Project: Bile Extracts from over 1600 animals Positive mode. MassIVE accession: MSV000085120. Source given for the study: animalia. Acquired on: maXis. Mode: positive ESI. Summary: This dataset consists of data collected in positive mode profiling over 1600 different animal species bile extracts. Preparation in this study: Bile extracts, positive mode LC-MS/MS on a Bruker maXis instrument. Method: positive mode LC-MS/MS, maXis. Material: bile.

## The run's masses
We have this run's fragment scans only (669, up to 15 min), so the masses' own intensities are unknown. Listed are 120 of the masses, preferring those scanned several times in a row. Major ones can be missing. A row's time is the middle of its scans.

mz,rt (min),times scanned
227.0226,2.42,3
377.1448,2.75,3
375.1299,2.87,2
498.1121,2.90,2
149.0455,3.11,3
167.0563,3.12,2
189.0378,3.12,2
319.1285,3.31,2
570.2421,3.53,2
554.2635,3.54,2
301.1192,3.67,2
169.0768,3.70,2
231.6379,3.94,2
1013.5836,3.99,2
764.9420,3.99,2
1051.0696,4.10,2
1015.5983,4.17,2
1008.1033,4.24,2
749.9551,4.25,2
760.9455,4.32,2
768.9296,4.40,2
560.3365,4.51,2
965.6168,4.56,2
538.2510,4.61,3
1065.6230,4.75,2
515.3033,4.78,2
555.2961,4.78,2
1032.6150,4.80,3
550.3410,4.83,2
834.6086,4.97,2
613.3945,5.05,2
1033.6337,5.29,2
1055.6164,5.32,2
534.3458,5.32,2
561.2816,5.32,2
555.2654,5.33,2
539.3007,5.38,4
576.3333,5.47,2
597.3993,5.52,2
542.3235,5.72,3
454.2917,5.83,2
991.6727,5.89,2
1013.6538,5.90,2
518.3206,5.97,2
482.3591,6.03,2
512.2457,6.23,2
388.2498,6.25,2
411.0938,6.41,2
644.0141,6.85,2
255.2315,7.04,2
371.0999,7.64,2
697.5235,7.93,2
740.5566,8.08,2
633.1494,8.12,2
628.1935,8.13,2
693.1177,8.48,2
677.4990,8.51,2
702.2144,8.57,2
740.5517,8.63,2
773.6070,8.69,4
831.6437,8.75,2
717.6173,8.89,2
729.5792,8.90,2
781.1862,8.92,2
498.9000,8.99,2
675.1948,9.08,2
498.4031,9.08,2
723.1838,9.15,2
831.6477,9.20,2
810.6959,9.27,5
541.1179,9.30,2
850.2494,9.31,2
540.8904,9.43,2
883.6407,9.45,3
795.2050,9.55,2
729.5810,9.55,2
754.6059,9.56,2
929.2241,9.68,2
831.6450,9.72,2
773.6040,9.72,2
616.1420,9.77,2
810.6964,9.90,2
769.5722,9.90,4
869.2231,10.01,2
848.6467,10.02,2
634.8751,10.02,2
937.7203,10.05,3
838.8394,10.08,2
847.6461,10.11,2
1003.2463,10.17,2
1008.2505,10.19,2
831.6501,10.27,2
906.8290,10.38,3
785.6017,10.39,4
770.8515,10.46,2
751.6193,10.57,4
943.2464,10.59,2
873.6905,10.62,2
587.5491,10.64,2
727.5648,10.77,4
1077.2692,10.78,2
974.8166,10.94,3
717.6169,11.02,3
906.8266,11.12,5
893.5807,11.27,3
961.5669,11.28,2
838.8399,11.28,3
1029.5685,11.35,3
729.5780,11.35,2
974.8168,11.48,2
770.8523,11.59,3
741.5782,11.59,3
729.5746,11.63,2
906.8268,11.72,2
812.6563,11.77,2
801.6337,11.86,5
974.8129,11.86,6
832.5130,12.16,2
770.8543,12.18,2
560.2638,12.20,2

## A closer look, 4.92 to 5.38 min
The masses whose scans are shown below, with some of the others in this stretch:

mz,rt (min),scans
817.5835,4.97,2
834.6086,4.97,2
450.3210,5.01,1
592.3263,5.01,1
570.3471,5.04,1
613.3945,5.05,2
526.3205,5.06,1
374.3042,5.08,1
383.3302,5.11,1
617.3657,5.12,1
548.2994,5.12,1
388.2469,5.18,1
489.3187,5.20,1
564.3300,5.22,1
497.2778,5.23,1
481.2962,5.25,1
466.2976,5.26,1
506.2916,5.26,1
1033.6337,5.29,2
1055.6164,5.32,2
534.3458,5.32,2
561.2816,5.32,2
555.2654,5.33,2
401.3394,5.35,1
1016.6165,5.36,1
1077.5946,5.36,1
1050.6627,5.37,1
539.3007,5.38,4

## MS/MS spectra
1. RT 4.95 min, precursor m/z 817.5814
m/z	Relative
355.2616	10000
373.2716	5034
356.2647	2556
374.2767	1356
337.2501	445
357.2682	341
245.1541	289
The ion is C48H81O10+.

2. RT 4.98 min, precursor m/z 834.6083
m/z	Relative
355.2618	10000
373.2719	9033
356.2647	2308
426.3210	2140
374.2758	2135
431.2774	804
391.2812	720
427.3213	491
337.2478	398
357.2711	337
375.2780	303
The ion is C48H84NO10+.

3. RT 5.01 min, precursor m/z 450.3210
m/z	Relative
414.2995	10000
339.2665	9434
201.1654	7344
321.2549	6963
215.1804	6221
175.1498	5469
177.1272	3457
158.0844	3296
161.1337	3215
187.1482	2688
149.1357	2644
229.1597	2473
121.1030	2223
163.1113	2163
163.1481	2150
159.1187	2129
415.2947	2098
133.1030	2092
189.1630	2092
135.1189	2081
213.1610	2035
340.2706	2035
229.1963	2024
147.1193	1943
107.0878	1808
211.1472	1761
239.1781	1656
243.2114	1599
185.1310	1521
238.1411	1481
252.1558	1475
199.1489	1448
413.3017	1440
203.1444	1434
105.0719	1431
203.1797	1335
The ion is C26H44NO5+. This scan alone may not settle the call.

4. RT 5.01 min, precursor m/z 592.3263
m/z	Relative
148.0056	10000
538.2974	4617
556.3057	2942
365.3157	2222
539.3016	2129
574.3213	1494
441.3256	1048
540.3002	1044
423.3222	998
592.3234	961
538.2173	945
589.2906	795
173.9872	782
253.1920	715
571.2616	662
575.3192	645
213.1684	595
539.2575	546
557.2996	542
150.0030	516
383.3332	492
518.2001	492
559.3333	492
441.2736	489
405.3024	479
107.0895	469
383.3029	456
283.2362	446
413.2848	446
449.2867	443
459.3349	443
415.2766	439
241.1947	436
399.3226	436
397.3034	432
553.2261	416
Likely formula C30H51NO7S ([M+Na]+, ion C30H51NNaO7S+). (p = 0.77). Class: Steroids and steroid derivatives.
Annotated peaks:
- 148.0056 C4H6NO3S+
- 150.0030 C3H4NO6+
- 241.1947 C18H25+
- 383.3332 C24H47OS+
- 399.3226 C25H44NaO2+ (C5H7NO5S lost)
- 405.3024 C22H45O4S+ (C8H6NNaO3 lost)
- 413.2848 C25H42NaOS+ (C5H9NO6 lost)
- 423.3222 C27H44NaO2+ (C3H7NO5S lost)
- 592.3234 C30H51NNaO7S+ (precursor)

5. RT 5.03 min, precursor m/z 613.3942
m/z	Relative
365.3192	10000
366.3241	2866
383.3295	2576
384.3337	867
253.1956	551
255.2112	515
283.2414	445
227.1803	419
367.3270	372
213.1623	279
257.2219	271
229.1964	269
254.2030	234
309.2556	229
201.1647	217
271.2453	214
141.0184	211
Likely formula C33H56O10 ([M+H]+, ion C33H57O10+). Some main peaks are unassigned, so the spectrum may be mixed.

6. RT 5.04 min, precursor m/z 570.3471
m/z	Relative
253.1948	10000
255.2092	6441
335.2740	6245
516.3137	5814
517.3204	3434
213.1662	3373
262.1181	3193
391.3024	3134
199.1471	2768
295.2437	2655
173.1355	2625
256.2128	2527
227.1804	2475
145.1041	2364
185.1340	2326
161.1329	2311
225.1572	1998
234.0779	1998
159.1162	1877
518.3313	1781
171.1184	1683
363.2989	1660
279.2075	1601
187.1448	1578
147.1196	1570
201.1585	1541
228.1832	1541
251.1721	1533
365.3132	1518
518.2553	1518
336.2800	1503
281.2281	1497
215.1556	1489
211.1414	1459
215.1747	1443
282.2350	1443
Likely formula C30H51NO7S ([M+H]+, ion C30H52NO7S+).

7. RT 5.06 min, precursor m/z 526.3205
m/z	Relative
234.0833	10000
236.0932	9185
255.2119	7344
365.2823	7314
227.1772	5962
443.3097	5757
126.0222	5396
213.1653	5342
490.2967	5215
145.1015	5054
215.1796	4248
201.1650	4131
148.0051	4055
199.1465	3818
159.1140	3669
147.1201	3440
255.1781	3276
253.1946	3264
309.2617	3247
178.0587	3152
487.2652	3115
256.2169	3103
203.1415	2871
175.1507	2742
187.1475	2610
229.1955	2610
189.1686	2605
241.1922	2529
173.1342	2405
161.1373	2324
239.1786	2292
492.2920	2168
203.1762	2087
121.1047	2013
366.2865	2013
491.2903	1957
Ion formula probably C28H48NO6S+. This scan alone may not settle the call.

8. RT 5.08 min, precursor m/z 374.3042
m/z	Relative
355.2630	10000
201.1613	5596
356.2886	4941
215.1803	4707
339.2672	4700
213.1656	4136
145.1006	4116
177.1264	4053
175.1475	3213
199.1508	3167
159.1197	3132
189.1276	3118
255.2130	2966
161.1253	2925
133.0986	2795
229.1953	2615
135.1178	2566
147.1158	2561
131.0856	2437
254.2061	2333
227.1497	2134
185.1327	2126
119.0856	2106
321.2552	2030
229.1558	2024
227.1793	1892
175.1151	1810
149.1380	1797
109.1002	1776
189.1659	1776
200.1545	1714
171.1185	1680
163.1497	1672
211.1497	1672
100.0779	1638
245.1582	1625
The ion is C24H40NO2+. This scan alone may not settle the call.

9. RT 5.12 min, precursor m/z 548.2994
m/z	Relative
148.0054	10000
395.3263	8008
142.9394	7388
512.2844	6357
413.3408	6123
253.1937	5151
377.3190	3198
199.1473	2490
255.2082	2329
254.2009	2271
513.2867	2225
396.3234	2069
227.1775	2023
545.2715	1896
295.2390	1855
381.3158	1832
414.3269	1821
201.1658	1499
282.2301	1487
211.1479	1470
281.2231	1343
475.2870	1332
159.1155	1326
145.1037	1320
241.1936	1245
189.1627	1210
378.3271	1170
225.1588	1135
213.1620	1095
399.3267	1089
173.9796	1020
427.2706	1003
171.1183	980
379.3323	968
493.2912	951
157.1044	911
Likely formula C28H47NO6S ([M+Na]+, ion C28H47NNaO6S+). This scan alone may not settle the call. (p = 0.79).
Ranked candidates for C28H47NO6S [M+Na]+:
- 0.25 CC(CCC=CC(=O)NCCS(=O)(=O)O)C1CCC2C3C(O)CC4CC(O)CCC4(C)C3CCC12C
- 0.06 CC(C=CC(C)C1CCC2C3C(O)CC4CC(O)CCC4(C)C3CCC12C)C(=O)NCCS(=O)(=O)O (in silico)
- 0.69 other
Annotated peaks:
- 145.1037 C8H17S+
- 148.0054 C4H6NO3S+
- 157.1044 C9H17S+
- 199.1473 C15H19+
- 211.1479 C16H19+
- 396.3234 C25H43NNaO+ (C3H4O5S lost)
- 399.3267 C27H43O2+ (CH4NNaO4S lost)
- 413.3408 C26H46NaO2+ (C2HNO4S lost)

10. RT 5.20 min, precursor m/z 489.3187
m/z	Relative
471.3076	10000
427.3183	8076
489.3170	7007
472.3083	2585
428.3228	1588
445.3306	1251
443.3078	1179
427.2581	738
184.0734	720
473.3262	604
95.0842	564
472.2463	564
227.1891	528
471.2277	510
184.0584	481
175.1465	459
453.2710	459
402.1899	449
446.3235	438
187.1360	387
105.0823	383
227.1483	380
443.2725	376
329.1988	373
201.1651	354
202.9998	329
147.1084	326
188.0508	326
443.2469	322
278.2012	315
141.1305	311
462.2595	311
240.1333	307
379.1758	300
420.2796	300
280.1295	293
Likely formula C27H46O6 ([M+Na]+, ion C27H46NaO6+). (p = 0.87). Class: Steroids and steroid derivatives. This scan alone may not settle the call.
Annotated peaks:
- 427.3183 C26H44NaO3+ (CH2O3 lost)
- 445.3306 C26H46NaO4+ (CO2 lost)
- 471.3076 C27H44NaO5+ (H2O lost)
- 489.3170 C27H46NaO6+ (precursor)

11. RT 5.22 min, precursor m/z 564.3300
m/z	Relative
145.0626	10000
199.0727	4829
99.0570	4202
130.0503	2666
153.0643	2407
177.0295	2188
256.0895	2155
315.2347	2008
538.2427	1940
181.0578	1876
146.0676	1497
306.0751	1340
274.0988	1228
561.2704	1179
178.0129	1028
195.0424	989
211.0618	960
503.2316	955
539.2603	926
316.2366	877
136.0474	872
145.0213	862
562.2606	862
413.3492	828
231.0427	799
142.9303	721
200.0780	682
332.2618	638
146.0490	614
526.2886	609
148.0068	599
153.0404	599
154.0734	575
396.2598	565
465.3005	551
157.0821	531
Likely formula C29H51NO6S ([M+Na]+, ion C29H51NNaO6S+). This scan alone may not settle the call. (p = 0.78).
Annotated peaks:
- 130.0503 C5H8NO3+
- 145.0626 C8H10NaO+
- 148.0068 C4H6NO3S+
- 153.0404 C4H9O6+
- 199.0727 C11H12NaO2+
- 315.2347 C18H35O2S+
- 332.2618 C18H38NO2S+
- 465.3005 C25H46NaO4S+ (C4H5NO2 lost)

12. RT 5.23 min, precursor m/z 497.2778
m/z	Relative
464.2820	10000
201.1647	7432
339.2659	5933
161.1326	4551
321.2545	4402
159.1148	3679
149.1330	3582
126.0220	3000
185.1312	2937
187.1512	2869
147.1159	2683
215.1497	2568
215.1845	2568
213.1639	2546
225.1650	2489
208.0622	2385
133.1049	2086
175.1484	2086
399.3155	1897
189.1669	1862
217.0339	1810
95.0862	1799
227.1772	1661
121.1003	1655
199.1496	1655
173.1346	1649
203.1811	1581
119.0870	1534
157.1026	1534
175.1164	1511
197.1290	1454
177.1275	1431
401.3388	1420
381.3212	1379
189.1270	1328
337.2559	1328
Small ions: 161.1326 C12H17+, 149.1330 C11H17+, 95.0862 C7H11+.

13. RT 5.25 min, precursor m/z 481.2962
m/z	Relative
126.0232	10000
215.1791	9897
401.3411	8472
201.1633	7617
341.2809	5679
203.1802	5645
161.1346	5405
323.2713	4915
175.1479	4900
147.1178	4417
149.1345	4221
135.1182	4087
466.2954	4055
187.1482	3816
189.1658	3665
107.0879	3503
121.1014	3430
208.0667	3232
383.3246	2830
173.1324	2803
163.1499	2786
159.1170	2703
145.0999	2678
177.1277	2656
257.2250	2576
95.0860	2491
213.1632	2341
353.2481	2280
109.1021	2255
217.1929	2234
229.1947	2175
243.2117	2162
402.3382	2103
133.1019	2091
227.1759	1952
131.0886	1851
Likely formula C27H48O7S ([M+H-2H2O]+, ion C27H45O5S+). (p = 0.73). Class: Steroids and steroid derivatives. This scan alone may not settle the call.
Annotated peaks:
- 95.0860 C7H11+
- 109.1021 C8H13+
- 121.1014 C9H13+
- 131.0886 C7H15S+
- 133.1019 C10H13+
- 147.1178 C11H15+
- 159.1170 C12H15+
- 173.1324 C13H17+
- 175.1479 C13H19+
- 177.1277 C12H17O+
- 187.1482 C14H19+
- 201.1633 C15H21+
- 203.1802 C15H23+
- 213.1632 C16H21+
- 215.1791 C16H23+
- 229.1947 C17H25+
- 243.2117 C18H27+
- 353.2481 C24H33O2+
- 401.3411 C27H45O2+ (SO3 lost)

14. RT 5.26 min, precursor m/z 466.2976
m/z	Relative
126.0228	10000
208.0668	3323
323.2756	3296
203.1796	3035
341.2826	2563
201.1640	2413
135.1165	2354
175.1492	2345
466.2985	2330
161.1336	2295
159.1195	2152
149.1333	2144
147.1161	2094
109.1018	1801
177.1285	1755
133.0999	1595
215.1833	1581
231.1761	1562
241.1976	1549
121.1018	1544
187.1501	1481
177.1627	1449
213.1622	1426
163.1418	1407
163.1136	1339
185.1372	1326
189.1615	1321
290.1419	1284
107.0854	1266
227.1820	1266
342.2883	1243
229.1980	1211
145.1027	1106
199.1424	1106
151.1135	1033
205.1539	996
The ion is C26H44NO4S+. (p = 1.00). Class: Steroids and steroid derivatives.
Annotated peaks:
- 107.0854 C8H11+
- 109.1018 C8H13+
- 121.1018 C9H13+
- 126.0228 C2H8NO3S+
- 135.1165 C10H15+
- 147.1161 C11H15+
- 149.1333 C11H17+
- 159.1195 C9H19S+
- 201.1640 C15H21+
- 203.1796 C15H23+
- 215.1833 C13H27S+
- 227.1820 C14H27S+
- 229.1980 C14H29S+
- 241.1976 C15H29S+
- 290.1419 C13H24NO4S+ (C13H20 lost)
- 323.2756 C21H39S+ (C5H5NO4 lost)
- 341.2826 C24H37O+ (C2H7NO3S lost)
- 466.2985 C26H44NO4S+ (precursor)

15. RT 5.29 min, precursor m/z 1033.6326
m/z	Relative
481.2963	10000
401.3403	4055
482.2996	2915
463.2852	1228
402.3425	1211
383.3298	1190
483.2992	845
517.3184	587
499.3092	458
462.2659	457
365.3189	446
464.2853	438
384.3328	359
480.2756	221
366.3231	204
Ion formula probably C54H97O14S2+. (p = 0.83). Class: Steroids and steroid derivatives.
Annotated peaks:
- 365.3189 C27H41+
- 383.3298 C27H43O+
- 401.3403 C27H45O2+
- 463.2852 C30H39O4+

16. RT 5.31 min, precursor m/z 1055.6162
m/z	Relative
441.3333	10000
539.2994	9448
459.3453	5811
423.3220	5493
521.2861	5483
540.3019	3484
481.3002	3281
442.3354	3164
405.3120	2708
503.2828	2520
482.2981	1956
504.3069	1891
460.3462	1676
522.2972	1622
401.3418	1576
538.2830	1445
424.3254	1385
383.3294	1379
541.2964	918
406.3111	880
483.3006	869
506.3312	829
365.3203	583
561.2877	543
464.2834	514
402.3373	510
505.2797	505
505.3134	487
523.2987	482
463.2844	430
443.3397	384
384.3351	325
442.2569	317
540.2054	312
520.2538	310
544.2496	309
Ion formula probably C54H96NaO14S2+. (p = 0.65).
Annotated peaks:
- 401.3418 C27H45O2+
- 405.3120 C27H42NaO+
- 423.3220 C27H44NaO2+
- 441.3333 C27H46NaO3+

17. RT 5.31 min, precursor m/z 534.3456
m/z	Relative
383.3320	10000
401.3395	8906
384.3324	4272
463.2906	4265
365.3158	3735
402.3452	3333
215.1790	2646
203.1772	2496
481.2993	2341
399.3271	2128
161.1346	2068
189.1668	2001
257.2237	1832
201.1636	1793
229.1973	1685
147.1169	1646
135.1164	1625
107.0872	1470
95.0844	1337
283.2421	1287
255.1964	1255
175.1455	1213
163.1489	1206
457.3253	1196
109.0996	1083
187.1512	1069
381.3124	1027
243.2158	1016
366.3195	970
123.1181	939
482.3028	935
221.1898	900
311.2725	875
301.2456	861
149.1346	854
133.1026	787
Elutes with scan 13, and the two masses fit one molecule, C27H48O7S, as [M+H-2H2O]+ there and [M+NH4]+ here. So this ion is probably C27H52NO7S+.

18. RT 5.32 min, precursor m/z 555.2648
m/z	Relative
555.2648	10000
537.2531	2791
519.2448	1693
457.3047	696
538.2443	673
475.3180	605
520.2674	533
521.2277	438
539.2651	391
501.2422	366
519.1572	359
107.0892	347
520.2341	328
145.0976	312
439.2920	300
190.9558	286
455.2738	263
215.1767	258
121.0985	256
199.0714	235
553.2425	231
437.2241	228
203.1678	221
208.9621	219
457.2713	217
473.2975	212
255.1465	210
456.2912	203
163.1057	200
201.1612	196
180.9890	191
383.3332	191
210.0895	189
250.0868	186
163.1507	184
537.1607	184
Losses from the precursor: 2 H2O to 519.2448. Small ions: 145.0976 C6H13N2O2+.

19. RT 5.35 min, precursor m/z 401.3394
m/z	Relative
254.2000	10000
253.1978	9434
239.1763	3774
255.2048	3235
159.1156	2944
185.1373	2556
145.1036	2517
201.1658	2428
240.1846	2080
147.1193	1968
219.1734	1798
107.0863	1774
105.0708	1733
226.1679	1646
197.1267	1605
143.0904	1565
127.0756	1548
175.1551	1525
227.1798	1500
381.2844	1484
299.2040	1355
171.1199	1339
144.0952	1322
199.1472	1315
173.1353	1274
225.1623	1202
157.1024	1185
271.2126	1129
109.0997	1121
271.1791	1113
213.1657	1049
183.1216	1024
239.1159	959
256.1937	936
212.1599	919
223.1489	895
Ion formula probably C27H45O2+. This scan alone may not settle the call. Some main peaks are unassigned, so the spectrum may be mixed.

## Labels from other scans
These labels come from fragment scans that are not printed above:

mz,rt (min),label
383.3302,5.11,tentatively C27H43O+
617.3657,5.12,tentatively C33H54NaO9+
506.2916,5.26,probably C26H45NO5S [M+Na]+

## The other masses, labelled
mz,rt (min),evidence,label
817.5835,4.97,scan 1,probably C48H81O10+
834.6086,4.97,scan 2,probably C48H84NO10+
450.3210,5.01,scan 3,probably C26H44NO5+
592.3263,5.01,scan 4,probably C30H51NO7S [M+Na]+
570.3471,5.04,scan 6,probably C30H51NO7S [M+H]+
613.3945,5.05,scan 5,probably C33H56O10 [M+H]+ (the spectrum may be mixed)
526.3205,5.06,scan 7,tentatively C28H48NO6S+
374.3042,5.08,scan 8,probably C24H40NO2+
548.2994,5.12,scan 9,probably C28H47NO6S [M+Na]+
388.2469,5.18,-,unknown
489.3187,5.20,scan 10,probably C27H46O6 [M+Na]+
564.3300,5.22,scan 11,probably C29H51NO6S [M+Na]+
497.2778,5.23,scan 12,unknown
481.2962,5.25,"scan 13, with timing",probably [M+H-2H2O]+ of the molecule that gives 534.3458 (C27H48O7S)
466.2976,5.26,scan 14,C26H44NO4S+
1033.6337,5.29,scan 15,tentatively C54H97O14S2+
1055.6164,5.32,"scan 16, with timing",probably [2M+Na]+ of the molecule that gives 534.3458 (C27H48O7S)
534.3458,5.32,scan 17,probably C27H48O7S [M+NH4]+
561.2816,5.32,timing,probably [M+2Na-H]+ of the molecule that gives 534.3458 (C27H48O7S)
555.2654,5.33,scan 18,unknown
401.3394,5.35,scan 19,tentatively C27H45O2+ (the spectrum may be mixed)
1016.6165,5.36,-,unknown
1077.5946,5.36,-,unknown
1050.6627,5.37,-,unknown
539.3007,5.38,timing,probably [M+Na]+ of the molecule that gives 534.3458 (C27H48O7S)

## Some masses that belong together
- At 5.32 min, 5 masses probably come from one molecule, C27H48O7S: 534.3458 [M+NH4]+, 539.3007 [M+Na]+, 481.2962 [M+H-2H2O]+, 561.2816 [M+2Na-H]+ and 1055.6164 [2M+Na]+.